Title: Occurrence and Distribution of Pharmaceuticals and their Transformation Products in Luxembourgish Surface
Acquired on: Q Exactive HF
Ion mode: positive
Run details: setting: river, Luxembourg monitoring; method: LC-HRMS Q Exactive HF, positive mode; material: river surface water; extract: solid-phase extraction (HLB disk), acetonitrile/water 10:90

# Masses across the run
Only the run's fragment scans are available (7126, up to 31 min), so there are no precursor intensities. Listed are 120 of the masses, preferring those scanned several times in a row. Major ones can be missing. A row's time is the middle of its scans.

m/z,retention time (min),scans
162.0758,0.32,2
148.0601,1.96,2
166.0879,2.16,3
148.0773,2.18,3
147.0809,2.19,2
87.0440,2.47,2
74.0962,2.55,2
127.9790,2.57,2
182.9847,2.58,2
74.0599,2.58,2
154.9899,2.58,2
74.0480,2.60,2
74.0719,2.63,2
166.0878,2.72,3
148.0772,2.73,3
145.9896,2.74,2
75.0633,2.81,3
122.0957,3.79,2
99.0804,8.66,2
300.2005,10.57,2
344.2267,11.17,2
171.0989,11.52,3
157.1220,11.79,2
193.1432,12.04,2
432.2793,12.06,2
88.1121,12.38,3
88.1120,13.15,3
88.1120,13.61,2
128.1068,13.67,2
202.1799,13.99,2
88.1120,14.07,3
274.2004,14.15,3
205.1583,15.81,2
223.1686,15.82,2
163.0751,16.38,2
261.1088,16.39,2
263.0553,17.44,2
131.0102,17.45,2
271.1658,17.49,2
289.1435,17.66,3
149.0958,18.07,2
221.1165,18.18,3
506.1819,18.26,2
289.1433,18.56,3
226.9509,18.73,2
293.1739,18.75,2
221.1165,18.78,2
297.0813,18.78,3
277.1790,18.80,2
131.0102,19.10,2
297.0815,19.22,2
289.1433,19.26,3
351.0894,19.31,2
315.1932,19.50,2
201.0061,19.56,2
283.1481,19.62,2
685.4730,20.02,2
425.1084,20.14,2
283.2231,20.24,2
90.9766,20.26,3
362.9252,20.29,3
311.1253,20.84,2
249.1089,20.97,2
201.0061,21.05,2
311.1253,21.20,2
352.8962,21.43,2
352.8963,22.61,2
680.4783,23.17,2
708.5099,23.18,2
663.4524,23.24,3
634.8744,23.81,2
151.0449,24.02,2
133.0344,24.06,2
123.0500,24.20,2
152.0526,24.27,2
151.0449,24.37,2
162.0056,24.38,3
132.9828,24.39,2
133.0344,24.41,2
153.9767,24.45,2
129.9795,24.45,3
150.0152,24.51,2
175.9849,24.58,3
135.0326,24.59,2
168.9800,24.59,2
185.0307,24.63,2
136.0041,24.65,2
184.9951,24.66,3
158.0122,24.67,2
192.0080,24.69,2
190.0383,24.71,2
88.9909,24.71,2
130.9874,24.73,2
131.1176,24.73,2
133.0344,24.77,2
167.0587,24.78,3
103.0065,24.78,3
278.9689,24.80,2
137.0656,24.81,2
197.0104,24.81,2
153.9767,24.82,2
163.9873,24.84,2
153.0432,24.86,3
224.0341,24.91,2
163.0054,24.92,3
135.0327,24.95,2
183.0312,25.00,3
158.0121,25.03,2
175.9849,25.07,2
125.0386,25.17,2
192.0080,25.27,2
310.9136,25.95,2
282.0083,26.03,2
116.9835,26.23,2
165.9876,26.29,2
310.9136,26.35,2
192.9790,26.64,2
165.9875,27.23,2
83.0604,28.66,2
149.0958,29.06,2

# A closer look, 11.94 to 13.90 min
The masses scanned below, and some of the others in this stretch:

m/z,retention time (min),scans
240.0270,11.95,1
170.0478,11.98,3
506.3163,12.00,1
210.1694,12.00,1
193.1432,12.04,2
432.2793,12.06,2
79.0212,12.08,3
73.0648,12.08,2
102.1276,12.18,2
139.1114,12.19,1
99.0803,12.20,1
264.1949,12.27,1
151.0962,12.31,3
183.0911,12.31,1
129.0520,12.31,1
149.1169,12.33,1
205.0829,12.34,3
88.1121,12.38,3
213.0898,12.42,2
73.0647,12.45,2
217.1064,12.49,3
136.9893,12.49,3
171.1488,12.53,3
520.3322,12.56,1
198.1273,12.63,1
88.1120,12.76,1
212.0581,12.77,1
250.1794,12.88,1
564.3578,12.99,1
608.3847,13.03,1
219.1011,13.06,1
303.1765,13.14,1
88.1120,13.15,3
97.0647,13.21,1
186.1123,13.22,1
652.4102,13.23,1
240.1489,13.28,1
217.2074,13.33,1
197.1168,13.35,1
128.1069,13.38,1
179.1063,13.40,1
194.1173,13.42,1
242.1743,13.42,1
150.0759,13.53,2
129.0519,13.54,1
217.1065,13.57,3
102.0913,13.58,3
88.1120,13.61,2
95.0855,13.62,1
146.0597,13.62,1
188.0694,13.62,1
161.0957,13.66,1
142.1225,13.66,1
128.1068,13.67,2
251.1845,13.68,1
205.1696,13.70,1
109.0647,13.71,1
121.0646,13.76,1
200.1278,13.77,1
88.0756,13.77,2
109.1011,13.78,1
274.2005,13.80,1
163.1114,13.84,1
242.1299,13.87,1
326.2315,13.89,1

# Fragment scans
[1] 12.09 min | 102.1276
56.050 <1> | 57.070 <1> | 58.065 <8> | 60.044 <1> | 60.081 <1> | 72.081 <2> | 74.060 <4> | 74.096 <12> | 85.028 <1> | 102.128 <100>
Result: Likely Triethylamine, CCN(CC)CC (C6H15N, [M+H]+).
Peaks: m/z 57.070 C4H9+ (loss of C2H7N); m/z 58.065 C3H8N+ (loss of C3H8); m/z 60.081 C3H10N+ (loss of C3H6); m/z 72.081 C4H10N+ (loss of C2H6); m/z 74.096 C4H12N+ (loss of C2H4); m/z 102.128 C6H16N+ precursor
Chance of each structure for C6H15N [M+H]+: Triethylamine, CCN(CC)CC (0.75); none of these (0.25)

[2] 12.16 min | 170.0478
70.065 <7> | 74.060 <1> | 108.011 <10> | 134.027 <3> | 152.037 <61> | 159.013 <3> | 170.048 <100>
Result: [M+H]+ of C4H11NO4S; best candidate, uncertain: 2-(2-hydroxyethylamino)ethanesulfonic acid, O=S(=O)(O)CCNCCO.
Peaks: m/z 70.065 C4H8N+; m/z 108.011 C2H6NO2S+ (loss of C2H6O2); m/z 134.027 C4H8NO2S+ (loss of 2 H2O); m/z 152.037 C4H10NO3S+ (loss of H2O); m/z 170.048 C4H12NO4S+ precursor
Chance of each structure for C4H11NO4S [M+H]+: 2-(2-hydroxyethylamino)ethanesulfonic acid, O=S(=O)(O)CCNCCO (0.58); none of these (0.42)

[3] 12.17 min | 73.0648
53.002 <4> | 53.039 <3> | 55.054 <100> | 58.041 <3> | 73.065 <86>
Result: C4H9O+; most likely C4H8O as [M+H]+. No structure assigned. Class: Organooxygen compounds.
Peaks: m/z 55.054 C4H7+ (loss of H2O); m/z 73.065 C4H9O+ precursor
Chance of each structure for C4H8O [M+H]+: Butanone, CCC(C)=O (0.47); 2-methylpropanal, CC(C)C=O (0.11); none of these (0.42)

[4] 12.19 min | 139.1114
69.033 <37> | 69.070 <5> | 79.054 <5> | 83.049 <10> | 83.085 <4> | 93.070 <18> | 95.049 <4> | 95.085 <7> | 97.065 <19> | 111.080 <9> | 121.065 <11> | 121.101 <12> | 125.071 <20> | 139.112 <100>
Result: [M+H]+ of C9H14O; best candidate, uncertain: Isophorone, CC1=CC(=O)CC(C)(C)C1. Class: Organooxygen compounds.
Peaks: m/z 69.033 C4H5O+ (loss of C5H10); m/z 69.070 C5H9+ (loss of C4H6O); m/z 79.054 C6H7+ (loss of C3H8O); m/z 83.049 C5H7O+ (loss of C4H8); m/z 83.085 C6H11+ (loss of C3H4O); m/z 93.070 C7H9+ (loss of C2H6O); m/z 95.049 C6H7O+ (loss of C3H8); m/z 95.085 C7H11+ (loss of C2H4O); m/z 97.065 C6H9O+ (loss of C3H6); m/z 111.080 C7H11O+ (loss of C2H4); m/z 121.101 C9H13+ (loss of H2O); m/z 139.112 C9H15O+ precursor
Chance of each structure for C9H14O [M+H]+: Isophorone, CC1=CC(=O)CC(C)(C)C1 (0.52); none of these (0.48)

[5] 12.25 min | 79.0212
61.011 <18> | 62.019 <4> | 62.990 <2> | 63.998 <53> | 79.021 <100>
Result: [M+H]+ of C2H6OS: Dimethyl sulfoxide, C[S+](C)[O-].
Peaks: m/z 61.011 C2H5S+ (loss of H2O); m/z 79.021 C2H7OS+ precursor
Chance of each structure for C2H6OS [M+H]+: Dimethyl sulfoxide, C[S+](C)[O-] (0.90); none of these (0.10)

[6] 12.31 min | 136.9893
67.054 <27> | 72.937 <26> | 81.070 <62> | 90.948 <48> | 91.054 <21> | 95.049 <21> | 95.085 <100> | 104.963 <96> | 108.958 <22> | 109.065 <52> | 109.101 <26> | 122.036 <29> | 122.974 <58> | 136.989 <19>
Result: Reads as iron adduct ion (FeC2H9O3+).

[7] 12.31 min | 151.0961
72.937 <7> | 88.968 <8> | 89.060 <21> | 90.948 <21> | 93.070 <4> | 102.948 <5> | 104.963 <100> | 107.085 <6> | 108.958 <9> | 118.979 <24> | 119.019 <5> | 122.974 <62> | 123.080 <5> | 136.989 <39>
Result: C6H15O4+; most likely C6H14O4 as [M+H]+. No structure assigned. Some main peaks are unassigned, so the spectrum may be mixed.

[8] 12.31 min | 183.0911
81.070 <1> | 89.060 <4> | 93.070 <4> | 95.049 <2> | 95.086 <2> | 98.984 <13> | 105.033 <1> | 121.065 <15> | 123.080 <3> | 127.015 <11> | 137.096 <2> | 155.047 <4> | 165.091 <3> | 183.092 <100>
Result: Composition C12H11N2+; not identified further. A better scan would help confirm this.

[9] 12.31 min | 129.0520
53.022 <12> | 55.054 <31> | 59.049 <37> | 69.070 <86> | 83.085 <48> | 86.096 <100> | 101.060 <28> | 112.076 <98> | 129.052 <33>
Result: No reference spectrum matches. No formula scored well. Small ions: 59.049 C3H7O+.

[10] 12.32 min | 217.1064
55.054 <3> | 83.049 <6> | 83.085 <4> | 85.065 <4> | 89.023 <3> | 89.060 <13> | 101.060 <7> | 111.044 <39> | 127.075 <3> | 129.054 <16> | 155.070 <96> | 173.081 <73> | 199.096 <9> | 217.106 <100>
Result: Tentatively Lactone G (AA-DEG), O=C1CCCCC(=O)OCCOCCO1 or a related isomer (C10H16O5, [M+H]+).
Peaks: m/z 83.049 C5H7O+; m/z 83.085 C6H11+; m/z 85.065 C5H9O+; m/z 89.060 C4H9O2+; m/z 101.060 C5H9O2+; m/z 111.044 C6H7O2+; m/z 129.054 C6H9O3+ (loss of C4H8O2); m/z 155.070 C8H11O3+ (loss of C2H6O2); m/z 173.081 C8H13O4+ (loss of C2H4O); m/z 199.096 C10H15O4+ (loss of H2O); m/z 217.106 C10H17O5+ precursor
Chance of each structure for C10H16O5 [M+H]+: Lactone G (AA-DEG), O=C1CCCCC(=O)OCCOCCO1 (0.47); none of these (0.53)

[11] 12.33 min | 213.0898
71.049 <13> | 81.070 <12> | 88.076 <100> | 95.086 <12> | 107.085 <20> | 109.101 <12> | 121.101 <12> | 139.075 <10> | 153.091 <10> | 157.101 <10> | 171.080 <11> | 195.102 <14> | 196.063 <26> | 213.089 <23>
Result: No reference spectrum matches. Formula candidates: C9H14ClN4+ 0.48. Precursor loses NH3 to 196.063, C2H2O to 171.080. Small ions: 121.101 C9H13+, 109.101 C8H13+, 107.085 C8H11+, 95.086 C7H11+, 88.076 C4H10NO+, 81.070 C6H9+.

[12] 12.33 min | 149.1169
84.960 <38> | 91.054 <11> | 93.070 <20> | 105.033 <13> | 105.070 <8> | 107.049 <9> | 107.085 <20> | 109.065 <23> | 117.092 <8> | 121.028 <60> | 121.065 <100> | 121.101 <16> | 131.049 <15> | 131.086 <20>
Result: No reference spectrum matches. No formula scored well. Small ions: 117.092 C6H13O2+.

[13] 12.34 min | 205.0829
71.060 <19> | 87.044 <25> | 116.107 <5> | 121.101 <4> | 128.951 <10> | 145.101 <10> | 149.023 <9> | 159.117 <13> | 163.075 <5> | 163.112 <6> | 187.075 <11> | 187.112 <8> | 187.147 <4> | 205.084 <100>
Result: Composition C10H14NaO3+; not identified further. Another ion of the same compound would help confirm this.

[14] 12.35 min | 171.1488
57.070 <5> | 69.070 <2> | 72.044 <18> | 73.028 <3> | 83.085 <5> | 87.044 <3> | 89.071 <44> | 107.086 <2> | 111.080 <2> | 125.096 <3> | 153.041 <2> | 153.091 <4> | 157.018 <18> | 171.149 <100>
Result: Tentatively 3-Cyclohexyl-1,1-dimethylurea, CN(C)C(=O)NC1CCCCC1 or a related isomer (C9H18N2O, [M+H]+).
Peaks: m/z 57.070 C4H9+; m/z 72.044 C3H6NO+ (loss of C6H13N); m/z 83.085 C6H11+ (loss of C3H8N2O); m/z 89.071 C3H9N2O+ (loss of C6H10); m/z 107.086 C8H11+; m/z 111.080 C7H11O+ (loss of C2H8N2); m/z 125.096 C8H13O+ (loss of CH6N2); m/z 171.149 C9H19N2O+ precursor
Chance of each structure for C9H18N2O [M+H]+: 3-Cyclohexyl-1,1-dimethylurea, CN(C)C(=O)NC1CCCCC1 (0.29); none of these (0.71)

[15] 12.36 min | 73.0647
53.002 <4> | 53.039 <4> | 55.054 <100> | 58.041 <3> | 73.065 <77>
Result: C4H9O+; most likely C4H8O as [M+H]+. No structure assigned.
Peaks: m/z 55.054 C4H7+ (loss of H2O); m/z 73.065 C4H9O+ precursor
Chance of each structure for C4H8O [M+H]+: Butanone, CCC(C)=O (0.47); 2-methylpropanal, CC(C)C=O (0.11); none of these (0.42)

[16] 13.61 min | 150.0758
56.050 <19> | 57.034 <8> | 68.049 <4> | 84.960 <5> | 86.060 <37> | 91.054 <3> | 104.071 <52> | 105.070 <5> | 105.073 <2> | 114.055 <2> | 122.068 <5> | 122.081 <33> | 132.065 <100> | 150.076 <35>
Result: C5H12NO4+; most likely C5H11NO4 as [M+H]+. No structure assigned.
Peaks: m/z 56.050 C3H6N+ (loss of C2H6O4); m/z 57.034 C3H5O+ (loss of C2H7NO3); m/z 68.049 C4H6N+; m/z 86.060 C4H8NO+ (loss of CH2O2 + H2O); m/z 104.071 C4H10NO2+ (loss of CH2O2); m/z 122.081 C4H12NO3+ (loss of CO); m/z 132.065 C5H10NO3+ (loss of H2O); m/z 150.076 C5H12NO4+ precursor
Chance of each structure for C5H11NO4 [M+H]+: N-[1,3-dihydroxy-2-(hydroxymethyl)propan-2-yl]formamide, O=CNC(CO)(CO)CO (0.48); N-(2,3,4-trihydroxybutyl)formamide, O=CNCC(O)C(O)CO (0.10); none of these (0.42)

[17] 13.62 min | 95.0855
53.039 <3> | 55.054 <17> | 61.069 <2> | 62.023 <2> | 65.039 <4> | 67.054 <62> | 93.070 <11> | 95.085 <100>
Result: Composition C7H11+; not identified further.
Peaks: m/z 53.039 C4H5+ (loss of C3H6); m/z 55.054 C4H7+ (loss of C3H4); m/z 65.039 C5H5+ (loss of C2H6); m/z 67.054 C5H7+ (loss of C2H4); m/z 95.085 C7H11+ precursor
Chance of each structure for C7H12O [M+H-H2O]+: 2E,4Z-Heptadien-1-ol, CCC=CC=CCO (0.11); none of these (0.89)

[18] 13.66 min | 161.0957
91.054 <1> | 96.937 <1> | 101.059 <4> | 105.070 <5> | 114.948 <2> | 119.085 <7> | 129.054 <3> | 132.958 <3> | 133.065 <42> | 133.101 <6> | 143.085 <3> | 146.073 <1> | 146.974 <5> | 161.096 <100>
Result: Composition C11H13O+; not identified further.
Peaks: m/z 105.070 C8H9+ (loss of C3H4O); m/z 119.085 C9H11+ (loss of C2H2O); m/z 133.065 C9H9O+ (loss of C2H4); m/z 133.101 C10H13+ (loss of CO); m/z 143.085 C11H11+ (loss of H2O); m/z 161.096 C11H13O+ precursor

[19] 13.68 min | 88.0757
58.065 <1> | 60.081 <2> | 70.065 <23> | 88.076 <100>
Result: C4H10NO+; most likely C4H9NO as [M+H]+. No structure assigned.
Peaks: m/z 60.081 C3H10N+ (loss of CO); m/z 70.065 C4H8N+ (loss of H2O); m/z 88.076 C4H10NO+ precursor
Chance of each structure for C4H9NO [M+H]+: 2-(1-Aziridinyl)ethanol, OCCN1CC1 (0.34); 3-aminobut-3-en-2-ol, C=C(N)C(C)O (0.10); (1-methylaziridin-2-yl)methanol, CN1CC1CO (0.08); none of these (0.48)

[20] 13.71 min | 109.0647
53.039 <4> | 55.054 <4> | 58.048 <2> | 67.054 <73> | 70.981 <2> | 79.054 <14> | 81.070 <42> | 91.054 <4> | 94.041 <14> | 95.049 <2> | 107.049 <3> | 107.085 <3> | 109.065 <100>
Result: Composition C7H9O+; not identified further.
Peaks: m/z 53.039 C4H5+ (loss of C3H4O); m/z 55.054 C4H7+ (loss of C3H2O); m/z 67.054 C5H7+ (loss of C2H2O); m/z 79.054 C6H7+ (loss of CH2O); m/z 81.070 C6H9+ (loss of CO); m/z 91.054 C7H7+ (loss of H2O); m/z 109.065 C7H9O+ precursor

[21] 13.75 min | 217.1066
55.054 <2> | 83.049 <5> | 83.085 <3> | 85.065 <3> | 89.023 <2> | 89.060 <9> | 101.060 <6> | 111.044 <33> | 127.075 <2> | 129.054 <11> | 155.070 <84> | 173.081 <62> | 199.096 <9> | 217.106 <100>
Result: Composition C10H17O5+; not identified further.
Peaks: m/z 83.049 C5H7O+; m/z 89.060 C4H9O2+; m/z 101.060 C5H9O2+; m/z 111.044 C6H7O2+; m/z 129.054 C6H9O3+ (loss of C4H8O2); m/z 155.070 C8H11O3+ (loss of C2H6O2); m/z 173.081 C8H13O4+ (loss of C2H4O); m/z 199.096 C10H15O4+ (loss of H2O); m/z 217.106 C10H17O5+ precursor

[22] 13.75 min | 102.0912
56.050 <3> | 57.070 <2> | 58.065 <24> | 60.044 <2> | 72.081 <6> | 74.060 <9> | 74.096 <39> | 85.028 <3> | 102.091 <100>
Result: Composition C5H12NO+; not identified further.
Peaks: m/z 56.050 C3H6N+ (loss of C2H6O); m/z 57.070 C4H9+ (loss of CH3NO); m/z 58.065 C3H8N+ (loss of C2H4O); m/z 60.044 C2H6NO+ (loss of C3H6); m/z 72.081 C4H10N+ (loss of CH2O); m/z 74.060 C3H8NO+ (loss of C2H4); m/z 74.096 C4H12N+ (loss of CO); m/z 102.091 C5H12NO+ precursor

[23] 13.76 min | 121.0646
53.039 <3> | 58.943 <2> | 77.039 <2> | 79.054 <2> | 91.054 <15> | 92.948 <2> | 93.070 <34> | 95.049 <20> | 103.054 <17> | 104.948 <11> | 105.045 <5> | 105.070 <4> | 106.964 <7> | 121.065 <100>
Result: Composition C8H9O+; not identified further.
Peaks: m/z 53.039 C4H5+ (loss of C4H4O); m/z 77.039 C6H5+ (loss of C2H4O); m/z 79.054 C6H7+ (loss of C2H2O); m/z 91.054 C7H7+ (loss of CH2O); m/z 93.070 C7H9+ (loss of CO); m/z 95.049 C6H7O+ (loss of C2H2); m/z 103.054 C8H7+ (loss of H2O); m/z 121.065 C8H9O+ precursor

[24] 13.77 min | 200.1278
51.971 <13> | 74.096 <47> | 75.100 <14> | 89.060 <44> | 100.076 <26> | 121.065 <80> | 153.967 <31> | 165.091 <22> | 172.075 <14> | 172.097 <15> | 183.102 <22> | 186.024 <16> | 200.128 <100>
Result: Composition C10H18NO3+; not identified further.
Peaks: m/z 89.060 C4H9O2+; m/z 121.065 C8H9O+; m/z 165.091 C10H13O2+ (loss of H2O + NH3); m/z 172.097 C8H14NO3+ (loss of C2H4); m/z 183.102 C10H15O3+ (loss of NH3); m/z 200.128 C10H18NO3+ precursor

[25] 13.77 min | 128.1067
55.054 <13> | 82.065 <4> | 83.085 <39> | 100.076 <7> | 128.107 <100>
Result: Composition C7H14NO+; not identified further.
Peaks: m/z 55.054 C4H7+ (loss of C3H7NO); m/z 82.065 C5H8N+ (loss of C2H6O); m/z 83.085 C6H11+ (loss of CH3NO); m/z 100.076 C5H10NO+ (loss of C2H4); m/z 128.107 C7H14NO+ precursor
Chance of each structure for C7H13NO [M+H]+: N-Cyclohexylformamide, O=CNC1CCCCC1 (0.21); none of these (0.79)

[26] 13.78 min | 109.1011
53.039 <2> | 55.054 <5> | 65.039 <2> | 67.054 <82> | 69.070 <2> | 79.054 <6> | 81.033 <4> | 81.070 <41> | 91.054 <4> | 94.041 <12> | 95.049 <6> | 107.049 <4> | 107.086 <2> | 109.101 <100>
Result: Composition C8H13+; not identified further.
Peaks: m/z 55.054 C4H7+ (loss of C4H6); m/z 67.054 C5H7+ (loss of C3H6); m/z 79.054 C6H7+ (loss of C2H6); m/z 81.070 C6H9+ (loss of C2H4); m/z 109.101 C8H13+ precursor

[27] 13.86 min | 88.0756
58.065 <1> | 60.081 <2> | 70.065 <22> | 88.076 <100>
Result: C4H10NO+; most likely C4H9NO as [M+H]+. No structure assigned.
Peaks: m/z 60.081 C3H10N+ (loss of CO); m/z 70.065 C4H8N+ (loss of H2O); m/z 88.076 C4H10NO+ precursor
Chance of each structure for C4H9NO [M+H]+: (1-methylaziridin-2-yl)methanol, CN1CC1CO (0.27); 2-(1-Aziridinyl)ethanol, OCCN1CC1 (0.12); 3-aminobut-3-en-2-ol, C=C(N)C(C)O (0.09); none of these (0.52)

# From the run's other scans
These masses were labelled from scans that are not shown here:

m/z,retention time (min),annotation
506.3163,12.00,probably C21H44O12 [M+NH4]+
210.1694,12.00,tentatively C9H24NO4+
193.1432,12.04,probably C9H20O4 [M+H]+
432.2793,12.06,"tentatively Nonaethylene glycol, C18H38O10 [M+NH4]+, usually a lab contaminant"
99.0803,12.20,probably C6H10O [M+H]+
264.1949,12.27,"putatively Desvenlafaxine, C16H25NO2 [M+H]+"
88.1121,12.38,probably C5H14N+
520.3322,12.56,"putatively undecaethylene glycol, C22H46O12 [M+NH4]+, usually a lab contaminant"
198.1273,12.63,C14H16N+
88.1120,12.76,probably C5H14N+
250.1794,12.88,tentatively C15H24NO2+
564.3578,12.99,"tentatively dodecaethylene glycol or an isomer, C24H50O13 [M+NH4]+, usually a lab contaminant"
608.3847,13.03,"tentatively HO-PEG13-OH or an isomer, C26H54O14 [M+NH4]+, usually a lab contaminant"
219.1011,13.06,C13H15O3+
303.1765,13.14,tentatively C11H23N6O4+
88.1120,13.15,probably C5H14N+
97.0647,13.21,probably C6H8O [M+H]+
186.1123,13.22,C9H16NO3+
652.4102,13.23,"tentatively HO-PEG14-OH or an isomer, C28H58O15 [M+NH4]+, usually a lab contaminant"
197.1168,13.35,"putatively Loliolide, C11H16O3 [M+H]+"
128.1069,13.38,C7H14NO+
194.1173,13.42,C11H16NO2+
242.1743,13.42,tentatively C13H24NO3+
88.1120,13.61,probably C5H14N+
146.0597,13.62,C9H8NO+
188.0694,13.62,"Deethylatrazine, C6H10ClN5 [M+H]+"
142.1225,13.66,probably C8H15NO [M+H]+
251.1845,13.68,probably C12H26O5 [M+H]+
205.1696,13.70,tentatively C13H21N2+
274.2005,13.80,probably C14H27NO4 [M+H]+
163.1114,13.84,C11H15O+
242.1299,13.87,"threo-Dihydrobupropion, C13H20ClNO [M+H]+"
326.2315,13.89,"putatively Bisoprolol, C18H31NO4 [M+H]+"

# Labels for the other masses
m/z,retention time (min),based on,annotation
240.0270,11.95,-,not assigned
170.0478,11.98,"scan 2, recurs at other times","tentatively 2-(2-hydroxyethylamino)ethanesulfonic acid, C4H11NO4S [M+H]+ (perhaps background, or a peak's tail)"
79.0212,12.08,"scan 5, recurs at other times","Dimethyl sulfoxide, C2H6OS [M+H]+, usually a lab contaminant (perhaps background, or a peak's tail)"
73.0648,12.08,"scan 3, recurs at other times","probably C4H8O [M+H]+ (perhaps background, or a peak's tail)"
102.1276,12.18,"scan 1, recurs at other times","likely Triethylamine, C6H15N [M+H]+, usually a lab contaminant (perhaps background, or a peak's tail)"
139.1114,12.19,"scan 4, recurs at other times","tentatively Isophorone, C9H14O [M+H]+ (perhaps background, or a peak's tail)"
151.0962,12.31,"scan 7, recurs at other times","probably C6H14O4 [M+H]+ (the spectrum may be mixed) (perhaps background, or a peak's tail)"
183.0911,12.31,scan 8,probably C12H11N2+
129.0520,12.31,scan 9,not assigned
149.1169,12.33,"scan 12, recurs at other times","not assigned (perhaps background, or a peak's tail)"
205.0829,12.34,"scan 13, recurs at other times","probably C10H14NaO3+ (perhaps background, or a peak's tail)"
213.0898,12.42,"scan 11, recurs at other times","not assigned (perhaps background, or a peak's tail)"
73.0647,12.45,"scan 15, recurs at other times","probably C4H8O [M+H]+ (perhaps background, or a peak's tail)"
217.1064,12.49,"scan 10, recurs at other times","tentatively Lactone G (AA-DEG) or an isomer, C10H16O5 [M+H]+, usually a lab contaminant (perhaps background, or a peak's tail)"
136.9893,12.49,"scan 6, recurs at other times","probably an iron adduct ion (perhaps background, or a peak's tail)"
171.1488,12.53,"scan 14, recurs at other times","tentatively 3-Cyclohexyl-1,1-dimethylurea or an isomer, C9H18N2O [M+H]+ (perhaps background, or a peak's tail)"
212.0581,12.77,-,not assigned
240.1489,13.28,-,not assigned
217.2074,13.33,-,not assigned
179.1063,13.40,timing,probably [M+H-H2O]+ of the molecule that gives 197.1168 (putatively Loliolide)
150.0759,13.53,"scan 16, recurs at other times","probably C5H11NO4 [M+H]+ (perhaps background, or a peak's tail)"
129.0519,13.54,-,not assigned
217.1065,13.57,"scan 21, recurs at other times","C10H17O5+ (perhaps background, or a peak's tail)"
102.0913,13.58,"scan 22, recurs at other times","C5H12NO+ (perhaps background, or a peak's tail)"
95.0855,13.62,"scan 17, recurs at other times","C7H11+ (perhaps background, or a peak's tail)"
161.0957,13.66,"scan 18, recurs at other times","C11H13O+ (perhaps background, or a peak's tail)"
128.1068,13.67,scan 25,C7H14NO+
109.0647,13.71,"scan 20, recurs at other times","C7H9O+ (perhaps background, or a peak's tail)"
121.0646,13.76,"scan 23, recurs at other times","C8H9O+ (perhaps background, or a peak's tail)"
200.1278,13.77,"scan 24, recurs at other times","C10H18NO3+ (perhaps background, or a peak's tail)"
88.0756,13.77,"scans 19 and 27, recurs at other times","probably C4H9NO [M+H]+ (perhaps background, or a peak's tail)"
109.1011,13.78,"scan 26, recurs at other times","C8H13+ (perhaps background, or a peak's tail)"

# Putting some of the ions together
- At 13.35 min, 2 masses probably come from one molecule, putatively Loliolide (C11H16O3): 197.1168 [M+H]+ and 179.1063 [M+H-H2O]+.